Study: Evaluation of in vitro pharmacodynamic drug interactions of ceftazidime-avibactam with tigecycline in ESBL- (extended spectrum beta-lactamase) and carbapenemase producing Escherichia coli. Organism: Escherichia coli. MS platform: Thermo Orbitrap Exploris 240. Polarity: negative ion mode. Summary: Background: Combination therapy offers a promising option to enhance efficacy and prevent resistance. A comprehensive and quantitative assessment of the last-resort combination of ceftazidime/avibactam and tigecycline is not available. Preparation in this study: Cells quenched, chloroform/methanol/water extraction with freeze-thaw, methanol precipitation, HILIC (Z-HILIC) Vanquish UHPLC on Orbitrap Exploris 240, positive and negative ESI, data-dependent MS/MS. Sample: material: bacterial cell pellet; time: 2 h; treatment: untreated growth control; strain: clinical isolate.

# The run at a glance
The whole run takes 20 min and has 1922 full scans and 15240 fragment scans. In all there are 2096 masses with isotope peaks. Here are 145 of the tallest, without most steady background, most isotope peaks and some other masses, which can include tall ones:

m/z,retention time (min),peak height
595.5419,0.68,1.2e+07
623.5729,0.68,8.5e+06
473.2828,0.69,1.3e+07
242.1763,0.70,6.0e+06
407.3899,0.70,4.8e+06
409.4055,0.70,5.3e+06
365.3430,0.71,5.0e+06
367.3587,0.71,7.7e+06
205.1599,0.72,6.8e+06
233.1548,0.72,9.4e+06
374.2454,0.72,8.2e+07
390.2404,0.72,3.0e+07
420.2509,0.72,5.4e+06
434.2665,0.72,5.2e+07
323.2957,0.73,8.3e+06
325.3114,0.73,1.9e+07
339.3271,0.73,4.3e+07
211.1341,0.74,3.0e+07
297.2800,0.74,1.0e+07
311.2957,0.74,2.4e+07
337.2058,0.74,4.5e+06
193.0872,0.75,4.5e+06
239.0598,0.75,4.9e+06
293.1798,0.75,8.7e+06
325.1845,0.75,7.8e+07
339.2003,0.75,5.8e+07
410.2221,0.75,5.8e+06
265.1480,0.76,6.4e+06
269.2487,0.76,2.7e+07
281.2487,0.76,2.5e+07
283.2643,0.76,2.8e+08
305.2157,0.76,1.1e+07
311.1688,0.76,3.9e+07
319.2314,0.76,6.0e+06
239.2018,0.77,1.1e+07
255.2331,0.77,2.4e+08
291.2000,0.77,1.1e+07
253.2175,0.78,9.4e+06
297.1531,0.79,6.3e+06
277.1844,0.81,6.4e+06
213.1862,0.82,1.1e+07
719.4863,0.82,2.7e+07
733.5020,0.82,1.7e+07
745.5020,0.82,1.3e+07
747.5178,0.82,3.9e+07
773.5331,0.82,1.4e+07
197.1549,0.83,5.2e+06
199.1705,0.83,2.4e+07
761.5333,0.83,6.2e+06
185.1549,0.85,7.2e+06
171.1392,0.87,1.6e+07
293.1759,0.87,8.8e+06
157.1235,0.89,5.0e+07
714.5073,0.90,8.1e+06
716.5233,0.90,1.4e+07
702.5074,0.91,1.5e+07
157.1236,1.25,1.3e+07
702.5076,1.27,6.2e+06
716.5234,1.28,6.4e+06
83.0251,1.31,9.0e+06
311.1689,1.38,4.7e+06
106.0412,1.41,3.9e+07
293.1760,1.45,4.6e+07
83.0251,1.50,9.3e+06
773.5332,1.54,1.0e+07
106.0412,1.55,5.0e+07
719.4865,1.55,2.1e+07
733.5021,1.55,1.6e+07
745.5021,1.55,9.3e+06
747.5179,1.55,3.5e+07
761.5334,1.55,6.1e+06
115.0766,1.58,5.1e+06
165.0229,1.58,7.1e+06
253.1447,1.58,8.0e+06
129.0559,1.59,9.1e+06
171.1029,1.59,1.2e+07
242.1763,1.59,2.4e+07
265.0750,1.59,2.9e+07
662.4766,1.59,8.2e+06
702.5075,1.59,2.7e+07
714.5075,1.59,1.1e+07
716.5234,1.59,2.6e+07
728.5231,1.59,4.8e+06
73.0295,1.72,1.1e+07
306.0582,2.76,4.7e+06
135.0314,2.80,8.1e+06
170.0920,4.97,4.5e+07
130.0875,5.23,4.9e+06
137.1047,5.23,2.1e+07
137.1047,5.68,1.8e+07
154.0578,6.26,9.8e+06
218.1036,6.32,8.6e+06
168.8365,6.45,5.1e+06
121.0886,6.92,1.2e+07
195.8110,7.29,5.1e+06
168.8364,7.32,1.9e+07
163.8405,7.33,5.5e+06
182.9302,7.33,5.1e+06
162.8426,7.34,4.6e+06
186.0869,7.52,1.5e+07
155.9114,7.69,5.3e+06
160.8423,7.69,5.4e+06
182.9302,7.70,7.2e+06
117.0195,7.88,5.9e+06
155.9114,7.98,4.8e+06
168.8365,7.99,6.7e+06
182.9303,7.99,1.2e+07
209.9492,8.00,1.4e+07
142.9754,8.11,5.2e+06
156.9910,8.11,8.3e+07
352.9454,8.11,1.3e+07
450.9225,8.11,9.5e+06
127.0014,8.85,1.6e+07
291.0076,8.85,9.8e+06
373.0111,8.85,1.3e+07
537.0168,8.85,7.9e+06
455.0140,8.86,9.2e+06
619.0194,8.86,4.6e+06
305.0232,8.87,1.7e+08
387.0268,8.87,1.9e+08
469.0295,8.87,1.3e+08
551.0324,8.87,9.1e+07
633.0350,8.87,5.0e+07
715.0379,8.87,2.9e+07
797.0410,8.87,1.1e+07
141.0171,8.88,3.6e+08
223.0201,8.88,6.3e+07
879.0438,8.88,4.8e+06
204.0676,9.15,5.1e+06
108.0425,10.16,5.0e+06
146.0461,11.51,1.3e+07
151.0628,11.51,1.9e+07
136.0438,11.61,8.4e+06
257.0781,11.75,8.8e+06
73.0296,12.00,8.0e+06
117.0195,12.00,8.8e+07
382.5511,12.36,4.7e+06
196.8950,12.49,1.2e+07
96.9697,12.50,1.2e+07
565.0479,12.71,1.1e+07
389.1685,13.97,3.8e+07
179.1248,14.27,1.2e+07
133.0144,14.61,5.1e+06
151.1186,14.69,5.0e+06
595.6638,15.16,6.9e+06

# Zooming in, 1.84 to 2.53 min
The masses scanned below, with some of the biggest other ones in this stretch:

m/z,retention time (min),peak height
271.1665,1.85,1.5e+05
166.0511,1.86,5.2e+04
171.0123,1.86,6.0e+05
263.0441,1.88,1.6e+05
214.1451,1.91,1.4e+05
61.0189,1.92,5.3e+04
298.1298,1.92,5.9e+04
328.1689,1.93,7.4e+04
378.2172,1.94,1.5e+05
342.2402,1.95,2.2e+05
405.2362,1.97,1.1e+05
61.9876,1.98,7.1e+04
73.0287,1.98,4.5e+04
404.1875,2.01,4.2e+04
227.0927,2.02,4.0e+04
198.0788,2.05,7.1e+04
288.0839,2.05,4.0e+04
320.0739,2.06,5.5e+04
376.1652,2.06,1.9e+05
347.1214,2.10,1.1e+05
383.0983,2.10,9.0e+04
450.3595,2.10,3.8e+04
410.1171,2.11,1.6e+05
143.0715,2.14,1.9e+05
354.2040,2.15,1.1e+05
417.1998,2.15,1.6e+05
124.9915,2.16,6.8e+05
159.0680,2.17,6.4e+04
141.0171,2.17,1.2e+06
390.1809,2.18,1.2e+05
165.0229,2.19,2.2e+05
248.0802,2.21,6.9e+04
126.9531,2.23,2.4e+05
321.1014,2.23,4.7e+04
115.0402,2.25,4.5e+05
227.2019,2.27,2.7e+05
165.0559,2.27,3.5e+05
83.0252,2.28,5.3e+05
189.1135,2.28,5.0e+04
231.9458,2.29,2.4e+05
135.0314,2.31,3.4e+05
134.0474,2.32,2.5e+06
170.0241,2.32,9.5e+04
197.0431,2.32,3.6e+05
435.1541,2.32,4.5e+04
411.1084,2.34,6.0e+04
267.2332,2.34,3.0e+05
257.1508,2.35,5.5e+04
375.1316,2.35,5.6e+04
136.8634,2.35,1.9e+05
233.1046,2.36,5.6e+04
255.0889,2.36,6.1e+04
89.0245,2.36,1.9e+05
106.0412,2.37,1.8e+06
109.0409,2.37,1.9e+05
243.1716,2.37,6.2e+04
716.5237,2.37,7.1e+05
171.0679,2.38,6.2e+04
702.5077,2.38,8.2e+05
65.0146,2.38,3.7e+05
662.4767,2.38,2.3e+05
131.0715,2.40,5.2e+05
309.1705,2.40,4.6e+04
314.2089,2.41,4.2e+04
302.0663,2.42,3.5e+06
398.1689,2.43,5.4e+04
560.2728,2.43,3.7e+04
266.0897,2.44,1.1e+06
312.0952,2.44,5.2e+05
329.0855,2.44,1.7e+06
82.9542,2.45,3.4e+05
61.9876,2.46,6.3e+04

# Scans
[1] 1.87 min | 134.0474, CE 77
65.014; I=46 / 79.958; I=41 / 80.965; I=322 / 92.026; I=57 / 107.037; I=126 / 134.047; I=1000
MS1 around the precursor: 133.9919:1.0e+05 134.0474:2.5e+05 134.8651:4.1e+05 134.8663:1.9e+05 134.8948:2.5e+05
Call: Composition C5H4N5-; not identified further.

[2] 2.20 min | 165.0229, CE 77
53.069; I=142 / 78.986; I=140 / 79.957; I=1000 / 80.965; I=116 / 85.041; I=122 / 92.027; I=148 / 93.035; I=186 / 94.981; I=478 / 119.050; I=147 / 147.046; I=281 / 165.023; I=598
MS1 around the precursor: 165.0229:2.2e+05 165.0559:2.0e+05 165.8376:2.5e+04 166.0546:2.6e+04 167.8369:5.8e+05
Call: Composition C5H9O4S-; not identified further.
Fragment ions: 165.023 precursor; 94.981 CH3O3S-; 80.965 HO3S-; 78.986 CH3O2S-

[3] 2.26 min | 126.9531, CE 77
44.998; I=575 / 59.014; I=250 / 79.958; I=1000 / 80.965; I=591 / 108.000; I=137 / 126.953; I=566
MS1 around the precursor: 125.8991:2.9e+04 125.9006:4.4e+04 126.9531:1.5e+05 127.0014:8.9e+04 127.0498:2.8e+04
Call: Ion CH3O3S2-, likely [M-H]- of CH4O3S2; structure open.
Fragment ions: 126.953 precursor; 80.965 HO3S-; 44.998 CHO2-
Ranked candidates for CH4O3S2 [M-H]-: sulfanylmethanesulfonic acid, O=S(=O)(O)CS (0.38); sulfosulfanylmethane, CSS(=O)(=O)O (0.37); not listed (0.25)

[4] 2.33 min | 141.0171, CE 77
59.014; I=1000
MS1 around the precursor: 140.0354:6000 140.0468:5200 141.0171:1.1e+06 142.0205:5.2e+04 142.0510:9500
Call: Ion formula probably C4H6NaO4-. Another ion of the same compound would help confirm this.
Fragment ions: 59.014 C2H3O2-

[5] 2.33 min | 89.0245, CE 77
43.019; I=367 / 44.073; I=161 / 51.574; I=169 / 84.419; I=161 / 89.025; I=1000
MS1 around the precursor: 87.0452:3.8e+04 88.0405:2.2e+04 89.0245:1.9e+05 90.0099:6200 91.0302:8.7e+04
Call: Composition C3H5O3-; not identified further. A better scan would help confirm this.

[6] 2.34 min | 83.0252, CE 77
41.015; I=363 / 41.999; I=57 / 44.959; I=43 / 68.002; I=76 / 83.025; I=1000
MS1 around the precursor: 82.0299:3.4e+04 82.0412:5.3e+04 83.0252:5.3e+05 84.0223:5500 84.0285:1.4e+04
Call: Ion C3H3N2O-, likely [M-H]- of C3H4N2O; structure open.
Fragment ions: 83.025 precursor; 68.002 C2N2O-•; 41.999 CNO-
Ranked candidates for C3H4N2O [M-H]-: N-cyanoacetamide, CC(=O)NC#N (0.30); not listed (0.70)

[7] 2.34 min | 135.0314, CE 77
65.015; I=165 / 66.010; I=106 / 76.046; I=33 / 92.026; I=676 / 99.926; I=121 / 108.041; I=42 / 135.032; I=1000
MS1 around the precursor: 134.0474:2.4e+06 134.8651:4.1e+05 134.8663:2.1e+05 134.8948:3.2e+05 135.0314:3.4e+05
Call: Composition C5H3N4O-; not identified further. Class: Imidazopyrimidines.
Fragment ions: 135.032 precursor; 92.026 C4H2N3-; 65.015 C3HN2-

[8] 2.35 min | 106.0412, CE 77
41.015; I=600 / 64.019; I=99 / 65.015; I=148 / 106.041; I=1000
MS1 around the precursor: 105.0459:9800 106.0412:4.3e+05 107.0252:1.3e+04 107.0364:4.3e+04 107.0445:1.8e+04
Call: Composition C5H4N3-; not identified further. Possibly formed in the source.
Fragment ions: 106.041 precursor; 65.015 C3HN2-; 64.019 C4H2N-

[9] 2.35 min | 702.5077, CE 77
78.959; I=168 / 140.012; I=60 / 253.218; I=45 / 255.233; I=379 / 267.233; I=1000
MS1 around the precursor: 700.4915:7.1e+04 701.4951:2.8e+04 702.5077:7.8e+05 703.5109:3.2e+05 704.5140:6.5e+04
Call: The fragments point to phosphatidylethanolamine: PE 16:0_17:1, C38H74NO8P, [M-H]-. Double-bond positions are not determined.
Fragment ions: 267.233 C17H31O2-; 255.233 C16H31O2-; 253.218 C16H29O2-; 140.012 C2H7NO4P-; 78.959 O3P-

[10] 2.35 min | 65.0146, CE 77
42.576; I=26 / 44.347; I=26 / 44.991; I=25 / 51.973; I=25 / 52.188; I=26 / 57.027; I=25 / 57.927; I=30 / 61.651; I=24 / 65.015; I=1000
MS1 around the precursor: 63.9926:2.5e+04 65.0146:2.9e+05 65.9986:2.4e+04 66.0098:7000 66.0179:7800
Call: Ion C3HN2-, likely [M-H]- of C3H2N2; structure open.

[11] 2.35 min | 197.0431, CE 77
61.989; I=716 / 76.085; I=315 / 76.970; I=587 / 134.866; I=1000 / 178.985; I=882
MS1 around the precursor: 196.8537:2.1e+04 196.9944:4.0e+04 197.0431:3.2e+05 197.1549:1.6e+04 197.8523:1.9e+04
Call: This mass peaks at the same time as that of scan 1, and together they fit one molecule, C5H5N5, as [M-H]- there and [M+NO3]- here. Without that clue: Reads as inorganic or metal-containing ion.

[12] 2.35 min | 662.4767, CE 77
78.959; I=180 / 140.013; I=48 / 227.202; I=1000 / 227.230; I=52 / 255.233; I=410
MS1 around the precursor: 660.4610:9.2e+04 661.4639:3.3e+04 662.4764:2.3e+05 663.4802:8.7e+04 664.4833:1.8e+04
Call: Fragments are those of a phosphatidylethanolamine. Mass fits PE 14:0_16:0, C35H70NO8P, as [M-H]-.
Fragment ions: 255.233 C16H31O2-; 227.202 C14H27O2-; 140.013 C2H7NO4P-; 78.959 O3P-

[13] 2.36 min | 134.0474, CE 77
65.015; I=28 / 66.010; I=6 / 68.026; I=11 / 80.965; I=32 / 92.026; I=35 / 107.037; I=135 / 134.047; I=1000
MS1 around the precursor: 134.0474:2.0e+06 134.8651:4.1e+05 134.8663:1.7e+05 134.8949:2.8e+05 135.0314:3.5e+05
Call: Composition C5H4N5-; not identified further. Possibly formed in the source.
Fragment ions: 134.047 precursor; 107.037 C4H3N4-; 92.026 C4H2N3-; 65.015 C3HN2-

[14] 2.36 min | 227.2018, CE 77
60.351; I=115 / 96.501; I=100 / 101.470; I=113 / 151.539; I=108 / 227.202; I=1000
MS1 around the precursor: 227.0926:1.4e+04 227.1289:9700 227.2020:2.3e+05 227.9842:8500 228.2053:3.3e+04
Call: Composition C14H27O2-; not identified further. A better scan would help confirm this.

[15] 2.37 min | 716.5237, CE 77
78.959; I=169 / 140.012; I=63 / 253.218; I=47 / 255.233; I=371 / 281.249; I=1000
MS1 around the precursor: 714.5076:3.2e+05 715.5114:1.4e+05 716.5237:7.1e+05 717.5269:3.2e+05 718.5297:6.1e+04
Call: The fragments point to phosphatidylethanolamine: PE 16:0_18:1, C39H76NO8P, [M-H]-. Chain lengths come from the fragments; sn-positions and double-bond positions are open.
Fragment ions: 281.249 C18H33O2-; 255.233 C16H31O2-; 253.218 C16H29O2-; 140.012 C2H7NO4P-; 78.959 O3P-

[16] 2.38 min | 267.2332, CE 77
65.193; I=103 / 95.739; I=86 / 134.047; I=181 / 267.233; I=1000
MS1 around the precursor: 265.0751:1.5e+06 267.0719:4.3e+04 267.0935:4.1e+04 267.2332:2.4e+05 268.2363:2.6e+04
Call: Composition C17H31O2-; not identified further. A better scan would help confirm this.

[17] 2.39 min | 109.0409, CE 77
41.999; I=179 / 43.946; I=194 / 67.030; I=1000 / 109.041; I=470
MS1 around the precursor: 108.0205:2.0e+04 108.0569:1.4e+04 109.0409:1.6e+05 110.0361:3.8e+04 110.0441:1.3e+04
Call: Ion C5H5N2O-, likely [M-H]- of C5H6N2O; structure open.
Fragment ions: 109.041 precursor; 67.030 C3H3N2-; 41.999 CNO-
Ranked candidates for C5H6N2O [M-H]-: 1-Acetylimidazole, CC(=O)n1ccnc1 (0.39); 1-imidazol-1-ylethenol, C=C(O)n1ccnc1 (0.04); not listed (0.57)

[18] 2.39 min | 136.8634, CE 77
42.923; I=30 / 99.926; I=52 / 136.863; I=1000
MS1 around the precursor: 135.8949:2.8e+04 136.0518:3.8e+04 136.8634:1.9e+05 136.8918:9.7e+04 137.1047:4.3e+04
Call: Reads as inorganic or metal-containing ion. A better scan would help confirm this. The spectrum may be mixed.

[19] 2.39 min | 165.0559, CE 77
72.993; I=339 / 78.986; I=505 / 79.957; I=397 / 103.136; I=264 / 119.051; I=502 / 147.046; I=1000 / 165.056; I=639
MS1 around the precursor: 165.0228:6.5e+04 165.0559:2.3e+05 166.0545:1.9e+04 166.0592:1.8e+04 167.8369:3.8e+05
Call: Composition C9H9O3-; not identified further. Class: Phenylpropanoic acids.
Fragment ions: 165.056 precursor; 147.046 C9H7O2-; 119.051 C8H7O-; 72.993 C2HO3-

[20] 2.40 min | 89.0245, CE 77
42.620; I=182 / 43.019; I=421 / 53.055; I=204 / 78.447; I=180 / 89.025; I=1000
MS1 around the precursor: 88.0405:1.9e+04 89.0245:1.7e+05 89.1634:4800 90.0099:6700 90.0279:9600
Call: Composition C3H5O3-; not identified further. A better scan would help confirm this.

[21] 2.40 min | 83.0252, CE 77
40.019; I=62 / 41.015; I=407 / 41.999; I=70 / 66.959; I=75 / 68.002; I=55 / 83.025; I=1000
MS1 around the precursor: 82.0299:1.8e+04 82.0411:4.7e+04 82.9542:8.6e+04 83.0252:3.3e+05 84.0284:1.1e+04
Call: Ion C3H3N2O-, likely [M-H]- of C3H4N2O; structure open.
Fragment ions: 83.025 precursor; 68.002 C2N2O-•; 41.999 CNO-; 40.019 C2H2N-
Ranked candidates for C3H4N2O [M-H]-: N-cyanoacetamide, CC(=O)NC#N (0.24); not listed (0.76)

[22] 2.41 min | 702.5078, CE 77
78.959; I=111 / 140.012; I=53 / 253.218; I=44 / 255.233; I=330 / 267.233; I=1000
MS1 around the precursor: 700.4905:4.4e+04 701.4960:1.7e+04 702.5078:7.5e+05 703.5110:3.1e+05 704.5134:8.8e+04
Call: Fragments are those of a phosphatidylethanolamine. Mass fits PE 16:0_17:1, C38H74NO8P, as [M-H]-. Double-bond positions are not determined.
Fragment ions: 267.233 C17H31O2-; 255.233 C16H31O2-; 253.218 C16H29O2-; 140.012 C2H7NO4P-; 78.959 O3P-

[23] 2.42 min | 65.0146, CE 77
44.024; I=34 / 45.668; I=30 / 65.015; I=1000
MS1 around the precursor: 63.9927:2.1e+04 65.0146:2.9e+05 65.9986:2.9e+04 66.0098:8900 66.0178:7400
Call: Composition C3HN2-; not identified further. A better scan would help confirm this.

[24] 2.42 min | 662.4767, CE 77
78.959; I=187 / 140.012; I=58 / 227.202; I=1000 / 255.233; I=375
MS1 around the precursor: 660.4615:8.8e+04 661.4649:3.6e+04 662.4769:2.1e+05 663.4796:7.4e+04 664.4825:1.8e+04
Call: Fragments are those of a phosphatidylethanolamine. Mass fits PE 14:0_16:0, C35H70NO8P, as [M-H]-.
Fragment ions: 255.233 C16H31O2-; 227.202 C14H27O2-; 140.012 C2H7NO4P-; 78.959 O3P-

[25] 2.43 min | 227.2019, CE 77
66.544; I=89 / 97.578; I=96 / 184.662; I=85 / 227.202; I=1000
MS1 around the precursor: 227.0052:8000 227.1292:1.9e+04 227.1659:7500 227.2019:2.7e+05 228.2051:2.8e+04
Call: Composition C14H27O2-; not identified further. A better scan would help confirm this.

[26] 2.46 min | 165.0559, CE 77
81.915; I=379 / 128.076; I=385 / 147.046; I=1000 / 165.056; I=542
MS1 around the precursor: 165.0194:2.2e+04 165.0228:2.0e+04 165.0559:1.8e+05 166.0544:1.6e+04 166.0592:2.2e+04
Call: Composition C9H9O3-; not identified further.
Fragment ions: 165.056 precursor; 147.046 C9H7O2-

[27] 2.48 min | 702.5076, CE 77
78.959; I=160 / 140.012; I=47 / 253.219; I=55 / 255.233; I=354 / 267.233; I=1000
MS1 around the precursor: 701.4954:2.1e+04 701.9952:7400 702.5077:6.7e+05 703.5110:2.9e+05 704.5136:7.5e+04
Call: phosphatidylethanolamine; PE 16:0_17:1; C38H74NO8P; [M-H]-.
Fragment ions: 267.233 C17H31O2-; 255.233 C16H31O2-; 253.219 C16H29O2-; 140.012 C2H7NO4P-; 78.959 O3P-

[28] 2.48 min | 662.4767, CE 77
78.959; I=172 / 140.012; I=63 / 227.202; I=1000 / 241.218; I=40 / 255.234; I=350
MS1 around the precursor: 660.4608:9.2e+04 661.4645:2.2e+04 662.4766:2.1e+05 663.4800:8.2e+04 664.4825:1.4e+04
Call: Level 3: PE 14:0_16:0 | C35H70NO8P | [M-H]-.
Fragment ions: 255.234 C16H31O2-; 241.218 C15H29O2-; 227.202 C14H27O2-; 140.012 C2H7NO4P-; 78.959 O3P-

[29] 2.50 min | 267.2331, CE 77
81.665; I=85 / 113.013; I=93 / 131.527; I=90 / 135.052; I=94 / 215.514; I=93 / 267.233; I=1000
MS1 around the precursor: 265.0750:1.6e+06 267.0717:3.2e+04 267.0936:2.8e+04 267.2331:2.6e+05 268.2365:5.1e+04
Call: Composition C17H31O2-; not identified further. A better scan would help confirm this.

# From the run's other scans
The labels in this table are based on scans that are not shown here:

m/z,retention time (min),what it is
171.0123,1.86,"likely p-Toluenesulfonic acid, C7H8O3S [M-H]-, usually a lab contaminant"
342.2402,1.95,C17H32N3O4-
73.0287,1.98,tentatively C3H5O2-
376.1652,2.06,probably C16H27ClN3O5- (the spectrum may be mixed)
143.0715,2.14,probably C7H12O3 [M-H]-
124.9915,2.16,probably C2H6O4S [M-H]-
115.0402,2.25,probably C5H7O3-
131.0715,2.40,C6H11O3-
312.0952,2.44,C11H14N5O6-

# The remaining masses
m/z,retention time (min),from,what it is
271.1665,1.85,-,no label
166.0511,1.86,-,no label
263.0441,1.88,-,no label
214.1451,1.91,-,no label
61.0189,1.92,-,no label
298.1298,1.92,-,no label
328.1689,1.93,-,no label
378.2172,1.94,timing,probably [M+Cl]- of the molecule that gives 342.2402 (C17H33N3O4)
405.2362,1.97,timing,probably [M+NO3]- of the molecule that gives 342.2402 (C17H33N3O4)
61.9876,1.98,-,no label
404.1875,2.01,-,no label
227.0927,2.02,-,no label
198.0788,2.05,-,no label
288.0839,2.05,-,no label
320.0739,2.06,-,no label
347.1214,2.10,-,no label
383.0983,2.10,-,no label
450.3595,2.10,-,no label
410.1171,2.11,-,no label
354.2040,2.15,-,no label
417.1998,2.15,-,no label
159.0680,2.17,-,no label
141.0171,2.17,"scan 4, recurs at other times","tentatively C4H6NaO4- (perhaps background, or a peak's tail)"
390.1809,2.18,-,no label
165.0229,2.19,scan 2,C5H9O4S-
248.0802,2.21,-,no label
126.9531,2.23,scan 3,probably CH4O3S2 [M-H]-
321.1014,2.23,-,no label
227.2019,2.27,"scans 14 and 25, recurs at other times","probably C14H27O2- (perhaps background, or a peak's tail)"
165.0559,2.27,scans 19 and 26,C9H9O3-
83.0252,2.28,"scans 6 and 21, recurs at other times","probably C3H4N2O [M-H]- (perhaps background, or a peak's tail)"
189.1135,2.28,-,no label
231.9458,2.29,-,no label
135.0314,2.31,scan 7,C5H3N4O-
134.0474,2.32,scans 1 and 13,"probably C5H4N5-, which with 170.0241 and 197.0431 fits [M-H]- of C5H5N5"
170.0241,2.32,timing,probably [M+Cl]- of the molecule that gives 134.0474 (C5H5N5)
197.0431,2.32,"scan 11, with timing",probably [M+NO3]- of the molecule that gives 134.0474 (C5H5N5)
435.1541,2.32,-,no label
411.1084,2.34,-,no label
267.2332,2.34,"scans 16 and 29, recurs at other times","probably C17H31O2- (perhaps background, or a peak's tail)"
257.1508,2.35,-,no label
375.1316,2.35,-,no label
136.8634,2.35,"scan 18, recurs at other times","probably an inorganic or metal-containing ion (perhaps background, or a peak's tail)"
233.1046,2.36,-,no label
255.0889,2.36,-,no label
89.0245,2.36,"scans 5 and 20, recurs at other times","probably C3H5O3- (perhaps background, or a peak's tail)"
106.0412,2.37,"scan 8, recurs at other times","C5H4N3- (perhaps background, or a peak's tail)"
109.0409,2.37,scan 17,probably C5H6N2O [M-H]-
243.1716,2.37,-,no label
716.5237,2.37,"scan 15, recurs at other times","PE 16:0_18:1, C39H76NO8P [M-H]- (perhaps background, or a peak's tail)"
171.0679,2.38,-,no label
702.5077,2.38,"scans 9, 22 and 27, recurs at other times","PE 16:0_17:1, C38H74NO8P [M-H]- (perhaps background, or a peak's tail)"
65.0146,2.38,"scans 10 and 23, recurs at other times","probably C3H2N2 [M-H]- (perhaps background, or a peak's tail)"
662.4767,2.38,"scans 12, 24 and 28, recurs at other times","PE 14:0_16:0, C35H70NO8P [M-H]- (perhaps background, or a peak's tail)"
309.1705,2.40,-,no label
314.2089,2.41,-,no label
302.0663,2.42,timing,probably [M+Cl]- of the molecule that gives 312.0952 (C10H13N5O4)
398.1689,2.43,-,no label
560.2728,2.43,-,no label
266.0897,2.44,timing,probably [M-H]- of the molecule that gives 312.0952 (C10H13N5O4)
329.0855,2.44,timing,probably [M+NO3]- of the molecule that gives 312.0952 (C10H13N5O4)
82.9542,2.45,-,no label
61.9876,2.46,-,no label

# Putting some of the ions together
- At 1.95 min, 3 masses probably come from one molecule, C17H33N3O4: 342.2402 [M-H]-, 378.2172 [M+Cl]- and 405.2362 [M+NO3]-.
- At 2.32 min, 3 masses probably come from one molecule, C5H5N5: 134.0474 [M-H]-, 170.0241 [M+Cl]- and 197.0431 [M+NO3]-.
- At 2.44 min, 4 masses probably come from one molecule, C10H13N5O4: 312.0952 [M+HCOO]-, 266.0897 [M-H]-, 302.0663 [M+Cl]- and 329.0855 [M+NO3]-.